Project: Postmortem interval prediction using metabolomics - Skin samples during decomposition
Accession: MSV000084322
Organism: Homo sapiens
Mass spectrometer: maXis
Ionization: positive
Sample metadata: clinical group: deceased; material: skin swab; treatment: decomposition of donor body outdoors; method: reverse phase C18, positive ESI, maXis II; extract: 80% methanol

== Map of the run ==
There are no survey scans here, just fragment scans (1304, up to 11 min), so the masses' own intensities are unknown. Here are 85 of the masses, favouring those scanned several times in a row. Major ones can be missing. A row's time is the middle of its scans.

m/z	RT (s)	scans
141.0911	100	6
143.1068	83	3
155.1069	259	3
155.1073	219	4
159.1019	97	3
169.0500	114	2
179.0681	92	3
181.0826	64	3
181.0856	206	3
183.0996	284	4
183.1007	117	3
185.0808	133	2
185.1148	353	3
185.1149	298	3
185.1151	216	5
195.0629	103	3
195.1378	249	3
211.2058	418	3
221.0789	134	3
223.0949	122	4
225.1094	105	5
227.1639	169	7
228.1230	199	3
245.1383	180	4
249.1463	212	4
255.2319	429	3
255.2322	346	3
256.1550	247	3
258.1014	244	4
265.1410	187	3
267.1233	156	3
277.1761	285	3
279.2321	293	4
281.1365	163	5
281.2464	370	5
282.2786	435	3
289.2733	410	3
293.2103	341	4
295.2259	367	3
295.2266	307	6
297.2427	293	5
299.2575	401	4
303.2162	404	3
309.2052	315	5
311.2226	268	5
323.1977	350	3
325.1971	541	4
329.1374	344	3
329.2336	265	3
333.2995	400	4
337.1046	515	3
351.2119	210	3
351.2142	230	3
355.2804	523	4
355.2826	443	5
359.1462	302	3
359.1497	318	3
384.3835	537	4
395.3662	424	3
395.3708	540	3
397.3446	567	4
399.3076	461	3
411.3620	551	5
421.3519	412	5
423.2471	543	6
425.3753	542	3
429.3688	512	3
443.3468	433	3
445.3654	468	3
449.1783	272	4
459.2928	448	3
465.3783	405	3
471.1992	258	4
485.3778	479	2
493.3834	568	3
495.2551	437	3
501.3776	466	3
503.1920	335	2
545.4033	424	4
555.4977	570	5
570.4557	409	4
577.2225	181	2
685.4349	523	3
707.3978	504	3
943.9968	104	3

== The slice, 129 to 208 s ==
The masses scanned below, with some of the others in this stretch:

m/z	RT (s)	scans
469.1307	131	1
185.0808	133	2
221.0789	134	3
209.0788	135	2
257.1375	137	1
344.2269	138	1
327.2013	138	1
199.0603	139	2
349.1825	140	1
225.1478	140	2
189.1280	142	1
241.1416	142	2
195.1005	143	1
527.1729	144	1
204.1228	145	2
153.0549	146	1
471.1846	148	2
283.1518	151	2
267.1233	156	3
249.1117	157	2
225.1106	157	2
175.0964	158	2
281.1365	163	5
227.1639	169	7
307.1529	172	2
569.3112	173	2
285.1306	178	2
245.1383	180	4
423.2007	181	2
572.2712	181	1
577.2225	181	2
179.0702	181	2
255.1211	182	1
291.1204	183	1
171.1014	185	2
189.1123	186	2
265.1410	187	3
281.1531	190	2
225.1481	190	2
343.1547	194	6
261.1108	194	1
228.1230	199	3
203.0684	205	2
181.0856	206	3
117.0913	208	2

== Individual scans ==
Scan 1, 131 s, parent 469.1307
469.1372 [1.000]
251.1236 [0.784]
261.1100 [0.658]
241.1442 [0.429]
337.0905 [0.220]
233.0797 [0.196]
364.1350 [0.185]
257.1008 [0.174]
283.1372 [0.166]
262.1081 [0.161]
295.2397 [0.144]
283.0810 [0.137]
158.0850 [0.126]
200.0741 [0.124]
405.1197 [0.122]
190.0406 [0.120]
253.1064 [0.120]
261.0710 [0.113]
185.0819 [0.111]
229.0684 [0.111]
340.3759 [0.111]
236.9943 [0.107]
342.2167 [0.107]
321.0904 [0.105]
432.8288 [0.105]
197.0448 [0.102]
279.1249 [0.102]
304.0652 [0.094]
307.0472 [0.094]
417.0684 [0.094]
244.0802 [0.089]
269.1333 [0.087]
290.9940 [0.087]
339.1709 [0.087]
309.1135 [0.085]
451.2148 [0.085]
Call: Mass differences fit CH2O2 + H2O to 405.1197, C5H8O4 to 337.0905. Ranked ion formulas (unconfirmed): C16H25N2O14+, score 0.25; C17H29N2O9S2+, score 0.24. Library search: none.

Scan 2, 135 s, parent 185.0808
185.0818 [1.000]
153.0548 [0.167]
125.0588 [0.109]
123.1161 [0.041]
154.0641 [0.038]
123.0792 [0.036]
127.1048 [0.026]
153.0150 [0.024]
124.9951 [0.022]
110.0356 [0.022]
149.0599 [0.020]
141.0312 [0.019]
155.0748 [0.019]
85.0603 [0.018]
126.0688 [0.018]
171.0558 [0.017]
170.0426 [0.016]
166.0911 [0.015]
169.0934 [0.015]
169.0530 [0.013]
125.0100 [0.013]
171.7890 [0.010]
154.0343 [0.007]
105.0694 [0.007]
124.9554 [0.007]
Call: Mass differences fit CH4O to 153.0548, 2 H2O to 149.0599. Fragments: 153.0548 C8H9O3+, 149.0599 C9H9O2+, 125.0588 C7H9O2+, 123.0792 C8H11O+. Ion C9H13O4+, likely [M+H]+ of C9H12O4; structure open. (p = 0.89).
Possible structures for C9H12O4 [M+H]+ (probability): 3,4,5-Trimethoxyphenol, COc1cc(O)cc(OC)c1OC, p=12% | methyl 4-oxo-2-propylfuran-3-carboxylate, CCCC1=C(C(=O)OC)C(=O)CO1, p=4% | 2,4,5-trimethoxyphenol, COc1cc(OC)c(OC)cc1O, p=3% | none of these, p=81%

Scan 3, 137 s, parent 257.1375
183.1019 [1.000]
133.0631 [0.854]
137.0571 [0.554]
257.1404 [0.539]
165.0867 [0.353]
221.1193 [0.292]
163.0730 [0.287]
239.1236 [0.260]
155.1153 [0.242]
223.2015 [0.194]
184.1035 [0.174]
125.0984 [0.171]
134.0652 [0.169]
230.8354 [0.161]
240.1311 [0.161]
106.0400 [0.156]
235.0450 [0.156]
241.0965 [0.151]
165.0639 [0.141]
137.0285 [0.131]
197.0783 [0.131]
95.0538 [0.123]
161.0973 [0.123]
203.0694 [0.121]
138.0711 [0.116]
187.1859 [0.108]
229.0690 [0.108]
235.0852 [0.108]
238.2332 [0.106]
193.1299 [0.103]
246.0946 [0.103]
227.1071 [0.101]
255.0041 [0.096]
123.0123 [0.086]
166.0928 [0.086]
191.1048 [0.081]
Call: Ion formula probably C13H21O5+. This scan alone may not settle the call. Much of the strong signal is not assigned to this ion.

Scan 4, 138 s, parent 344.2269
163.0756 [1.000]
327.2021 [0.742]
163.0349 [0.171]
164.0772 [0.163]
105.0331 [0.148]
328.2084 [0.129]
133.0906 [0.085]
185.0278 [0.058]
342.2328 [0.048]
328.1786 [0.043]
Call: Mass differences fit NH3 to 327.2021. [M+NH4]+ of C14H30O8, probably heptaethylene glycol, OCCOCCOCCOCCOCCOCCOCCO. (p = 0.86). Likely class: Organooxygen compounds. This scan alone may not settle the call.
Possible structures for C14H30O8 [M+NH4]+ (probability): heptaethylene glycol, OCCOCCOCCOCCOCCOCCOCCO, p=86% | none of these, p=14%

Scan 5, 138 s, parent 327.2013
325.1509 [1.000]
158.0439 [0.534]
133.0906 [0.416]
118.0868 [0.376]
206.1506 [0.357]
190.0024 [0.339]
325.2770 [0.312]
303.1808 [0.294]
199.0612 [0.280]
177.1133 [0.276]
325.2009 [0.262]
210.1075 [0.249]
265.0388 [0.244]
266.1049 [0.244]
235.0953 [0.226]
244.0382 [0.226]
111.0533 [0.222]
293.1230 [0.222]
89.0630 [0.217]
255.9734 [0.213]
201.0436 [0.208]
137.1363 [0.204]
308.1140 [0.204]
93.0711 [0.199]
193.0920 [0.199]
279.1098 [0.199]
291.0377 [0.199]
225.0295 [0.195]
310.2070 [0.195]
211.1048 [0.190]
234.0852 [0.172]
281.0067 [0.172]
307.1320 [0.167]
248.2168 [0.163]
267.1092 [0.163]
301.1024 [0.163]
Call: Appears at about the same time as scan 4, and the two masses fit one molecule, C14H30O8, as [M+NH4]+ there and [M+H]+ here. From this scan alone: Low-mass fragments fit 118.0868 C5H12NO2+, 93.0711 C7H9+. No confident formula. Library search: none.

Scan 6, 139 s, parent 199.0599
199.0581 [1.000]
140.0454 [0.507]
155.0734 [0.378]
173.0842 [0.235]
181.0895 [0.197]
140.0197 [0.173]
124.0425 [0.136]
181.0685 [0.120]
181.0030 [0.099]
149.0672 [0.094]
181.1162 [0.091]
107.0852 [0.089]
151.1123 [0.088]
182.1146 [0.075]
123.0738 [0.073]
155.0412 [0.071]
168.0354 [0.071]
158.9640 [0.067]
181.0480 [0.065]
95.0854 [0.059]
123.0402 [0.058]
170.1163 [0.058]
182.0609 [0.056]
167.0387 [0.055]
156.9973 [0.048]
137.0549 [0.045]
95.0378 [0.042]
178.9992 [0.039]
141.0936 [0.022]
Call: [M+H]+ of C9H10O5; best candidate, uncertain: Syringic acid, COc1cc(C(=O)O)cc(OC)c1O.

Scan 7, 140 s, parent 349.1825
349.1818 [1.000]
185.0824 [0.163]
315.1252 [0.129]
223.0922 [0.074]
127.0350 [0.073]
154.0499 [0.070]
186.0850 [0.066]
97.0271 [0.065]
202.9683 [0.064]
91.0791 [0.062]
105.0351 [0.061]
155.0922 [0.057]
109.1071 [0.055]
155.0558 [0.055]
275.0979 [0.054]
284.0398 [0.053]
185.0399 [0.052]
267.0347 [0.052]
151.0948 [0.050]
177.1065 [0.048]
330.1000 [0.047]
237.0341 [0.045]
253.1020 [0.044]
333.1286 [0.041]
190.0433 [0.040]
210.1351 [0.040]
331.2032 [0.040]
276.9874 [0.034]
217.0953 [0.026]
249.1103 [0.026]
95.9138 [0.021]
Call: Appears at about the same time as scan 4, and together they fit one molecule, C14H30O8, as [M+NH4]+ there and [M+Na]+ here. The ion is then C14H30NaO8+.

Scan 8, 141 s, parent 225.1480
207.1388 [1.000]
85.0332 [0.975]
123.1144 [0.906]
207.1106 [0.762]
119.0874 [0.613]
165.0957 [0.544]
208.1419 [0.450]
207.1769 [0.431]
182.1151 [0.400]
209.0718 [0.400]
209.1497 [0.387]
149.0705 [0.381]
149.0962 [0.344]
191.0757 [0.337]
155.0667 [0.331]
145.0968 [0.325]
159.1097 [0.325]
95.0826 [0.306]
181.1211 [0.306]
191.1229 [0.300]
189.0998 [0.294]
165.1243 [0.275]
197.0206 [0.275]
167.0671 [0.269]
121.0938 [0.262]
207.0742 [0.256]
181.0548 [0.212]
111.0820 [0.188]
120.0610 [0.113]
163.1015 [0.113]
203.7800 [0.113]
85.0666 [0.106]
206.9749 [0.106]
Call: Mass differences fit H2O to 207.1388. Low-mass fragments fit 111.0820 C7H11O+, 85.0666 C5H9O+. No confident formula. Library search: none.

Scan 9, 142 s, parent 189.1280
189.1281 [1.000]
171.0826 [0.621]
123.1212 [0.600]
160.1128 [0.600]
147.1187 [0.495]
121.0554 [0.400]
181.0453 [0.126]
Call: Mass differences fit C2H2O to 147.1187. Ion formula probably C13H17O+. Possibly formed in the source.

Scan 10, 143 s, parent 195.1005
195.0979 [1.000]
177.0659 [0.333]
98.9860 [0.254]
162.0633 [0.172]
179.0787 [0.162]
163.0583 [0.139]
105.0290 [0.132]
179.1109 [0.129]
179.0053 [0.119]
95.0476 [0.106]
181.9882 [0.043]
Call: Ion formula probably C9H16NaO3+. This scan alone may not settle the call.

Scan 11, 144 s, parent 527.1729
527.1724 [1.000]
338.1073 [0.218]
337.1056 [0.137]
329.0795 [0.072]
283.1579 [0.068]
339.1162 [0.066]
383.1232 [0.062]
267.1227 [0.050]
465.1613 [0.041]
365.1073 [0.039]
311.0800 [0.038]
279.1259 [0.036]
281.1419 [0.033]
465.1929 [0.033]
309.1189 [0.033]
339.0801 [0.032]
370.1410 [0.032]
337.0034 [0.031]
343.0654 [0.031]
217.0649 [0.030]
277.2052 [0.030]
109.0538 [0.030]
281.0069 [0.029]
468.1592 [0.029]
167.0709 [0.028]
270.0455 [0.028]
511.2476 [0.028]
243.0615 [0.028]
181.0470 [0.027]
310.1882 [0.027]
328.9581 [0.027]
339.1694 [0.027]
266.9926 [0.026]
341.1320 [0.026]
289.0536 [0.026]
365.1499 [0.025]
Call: Ion formula probably C22H32NaO13+. Another ion of the same compound would help confirm this. (p = 0.70)

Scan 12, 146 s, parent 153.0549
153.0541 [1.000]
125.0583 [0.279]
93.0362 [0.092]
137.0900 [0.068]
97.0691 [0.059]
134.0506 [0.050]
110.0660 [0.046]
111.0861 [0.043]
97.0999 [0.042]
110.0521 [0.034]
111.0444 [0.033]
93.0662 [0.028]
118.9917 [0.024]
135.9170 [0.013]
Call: Mass differences fit C2H2O to 111.0444. Assigned ions: 125.0583 C7H9O2+, 111.0444 C6H7O2+. Ion C8H9O3+, likely [M+H]+ of C8H8O3; structure open.

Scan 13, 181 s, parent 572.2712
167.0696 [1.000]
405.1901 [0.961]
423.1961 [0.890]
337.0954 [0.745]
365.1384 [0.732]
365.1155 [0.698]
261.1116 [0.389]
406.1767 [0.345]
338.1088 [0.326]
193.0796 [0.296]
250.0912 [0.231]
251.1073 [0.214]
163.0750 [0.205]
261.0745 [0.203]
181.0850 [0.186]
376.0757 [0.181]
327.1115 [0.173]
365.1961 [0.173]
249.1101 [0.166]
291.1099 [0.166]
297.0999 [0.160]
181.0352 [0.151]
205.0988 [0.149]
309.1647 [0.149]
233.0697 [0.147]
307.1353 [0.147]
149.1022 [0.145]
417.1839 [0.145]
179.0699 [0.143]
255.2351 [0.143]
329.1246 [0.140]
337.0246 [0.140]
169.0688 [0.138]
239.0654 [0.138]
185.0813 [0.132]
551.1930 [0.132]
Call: The ion is C27H42NO12+. (p = 0.90) Likely class: Lignan glycosides. This scan alone may not settle the call.

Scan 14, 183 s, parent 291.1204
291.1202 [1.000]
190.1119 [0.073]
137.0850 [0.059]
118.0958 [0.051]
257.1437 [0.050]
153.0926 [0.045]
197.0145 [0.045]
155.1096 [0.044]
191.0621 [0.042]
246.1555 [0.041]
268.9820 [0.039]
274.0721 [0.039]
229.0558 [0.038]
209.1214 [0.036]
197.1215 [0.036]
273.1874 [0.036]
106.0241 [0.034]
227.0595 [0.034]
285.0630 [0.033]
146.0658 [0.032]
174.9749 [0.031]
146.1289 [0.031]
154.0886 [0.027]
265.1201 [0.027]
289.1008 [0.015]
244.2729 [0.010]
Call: Low-mass fragments fit 146.1289 C6H16N3O+, 118.0958 C4H12N3O+. No confident formula. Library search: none.

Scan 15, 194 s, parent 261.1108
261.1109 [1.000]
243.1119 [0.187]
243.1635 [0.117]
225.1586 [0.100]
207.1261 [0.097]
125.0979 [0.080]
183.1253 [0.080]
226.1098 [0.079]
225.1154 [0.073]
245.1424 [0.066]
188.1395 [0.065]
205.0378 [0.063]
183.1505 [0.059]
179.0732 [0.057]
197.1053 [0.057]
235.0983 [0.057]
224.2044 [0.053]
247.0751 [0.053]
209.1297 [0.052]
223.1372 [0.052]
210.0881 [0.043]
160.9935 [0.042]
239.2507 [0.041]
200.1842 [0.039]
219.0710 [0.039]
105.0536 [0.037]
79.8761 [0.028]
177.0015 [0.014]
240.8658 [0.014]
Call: Ion formula probably C13H18NaO4+. Another ion of the same compound would help confirm this.

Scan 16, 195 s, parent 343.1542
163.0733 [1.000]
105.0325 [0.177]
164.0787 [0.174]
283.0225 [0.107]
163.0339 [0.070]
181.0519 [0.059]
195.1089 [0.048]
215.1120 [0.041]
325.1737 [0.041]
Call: The ion is C20H23O5+. Much of the strong signal is not assigned to this ion.

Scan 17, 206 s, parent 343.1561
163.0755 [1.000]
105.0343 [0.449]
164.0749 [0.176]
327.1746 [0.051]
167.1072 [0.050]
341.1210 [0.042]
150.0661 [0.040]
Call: [M+H]+ of C20H22O5; best candidate, uncertain: Di(propylene glycol) dibenzoate, CC(COCC(C)OC(=O)c1ccccc1)OC(=O)c1ccccc1. This scan alone may not settle the call. (p = 0.59).
Possible structures for C20H22O5 [M+H]+ (probability): Di(propylene glycol) dibenzoate, CC(COCC(C)OC(=O)c1ccccc1)OC(=O)c1ccccc1, p=59% | 2-(2-benzoyloxypropoxy)propyl benzoate, CC(COC(=O)c1ccccc1)OCC(C)OC(=O)c1ccccc1, p=4% | none of these, p=37%

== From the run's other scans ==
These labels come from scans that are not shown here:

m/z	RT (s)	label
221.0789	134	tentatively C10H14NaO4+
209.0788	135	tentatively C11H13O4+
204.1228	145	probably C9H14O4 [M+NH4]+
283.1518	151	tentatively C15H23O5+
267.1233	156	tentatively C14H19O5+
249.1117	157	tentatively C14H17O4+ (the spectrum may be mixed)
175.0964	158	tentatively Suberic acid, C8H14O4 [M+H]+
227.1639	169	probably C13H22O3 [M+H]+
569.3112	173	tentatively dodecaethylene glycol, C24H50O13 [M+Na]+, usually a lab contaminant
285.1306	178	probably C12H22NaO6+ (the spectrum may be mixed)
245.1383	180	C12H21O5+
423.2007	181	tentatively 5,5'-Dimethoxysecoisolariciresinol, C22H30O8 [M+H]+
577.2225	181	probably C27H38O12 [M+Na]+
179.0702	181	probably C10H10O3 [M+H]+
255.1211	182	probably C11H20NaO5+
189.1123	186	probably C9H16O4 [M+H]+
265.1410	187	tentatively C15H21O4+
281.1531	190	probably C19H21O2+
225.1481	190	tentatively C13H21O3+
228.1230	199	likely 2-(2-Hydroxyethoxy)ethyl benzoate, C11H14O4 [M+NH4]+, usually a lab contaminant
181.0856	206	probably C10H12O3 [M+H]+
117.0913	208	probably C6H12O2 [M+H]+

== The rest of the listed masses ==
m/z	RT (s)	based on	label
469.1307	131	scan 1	unknown
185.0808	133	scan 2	probably C9H12O4 [M+H]+
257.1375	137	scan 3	tentatively C13H21O5+ (the spectrum may be mixed)
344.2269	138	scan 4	likely heptaethylene glycol, C14H30O8 [M+NH4]+, usually a lab contaminant
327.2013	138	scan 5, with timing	probably [M+H]+ of the molecule that gives 344.2269 (likely heptaethylene glycol), usually a lab contaminant
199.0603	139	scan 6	tentatively Syringic acid, C9H10O5 [M+H]+
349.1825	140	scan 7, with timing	probably [M+Na]+ of the molecule that gives 344.2269 (likely heptaethylene glycol), usually a lab contaminant
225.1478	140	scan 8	unknown
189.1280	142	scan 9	tentatively C13H17O+
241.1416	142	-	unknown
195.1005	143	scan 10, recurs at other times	tentatively C9H16NaO3+ (perhaps background, or a peak's tail)
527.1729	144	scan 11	tentatively C22H32NaO13+
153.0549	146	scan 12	probably C8H8O3 [M+H]+
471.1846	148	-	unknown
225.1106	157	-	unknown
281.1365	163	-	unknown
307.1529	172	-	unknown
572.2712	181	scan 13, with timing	probably [M+NH4]+ of the molecule that gives 577.2225 (C27H38O12)
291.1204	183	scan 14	unknown
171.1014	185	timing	probably [M+H-H2O]+ of the molecule that gives 189.1123 (C9H16O4)
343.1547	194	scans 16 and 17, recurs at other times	tentatively Di(propylene glycol) dibenzoate, C20H22O5 [M+H]+, usually a lab contaminant (perhaps background, or a peak's tail)
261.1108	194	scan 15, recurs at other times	tentatively C13H18NaO4+ (perhaps background, or a peak's tail)
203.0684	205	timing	probably [M+Na]+ of the molecule that gives 181.0856 (C10H12O3)

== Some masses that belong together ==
- At 138 s, 3 masses probably come from one molecule, likely heptaethylene glycol (C14H30O8), usually a lab contaminant: 344.2269 [M+NH4]+, 327.2013 [M+H]+ and 349.1825 [M+Na]+.
- At 181 s, 2 masses probably come from one molecule, C27H38O12: 577.2225 [M+Na]+ and 572.2712 [M+NH4]+.
- At 186 s, 2 masses probably come from one molecule, C9H16O4: 189.1123 [M+H]+ and 171.1014 [M+H-H2O]+.
- At 206 s, 2 masses probably come from one molecule, C10H12O3: 181.0856 [M+H]+ and 203.0684 [M+Na]+.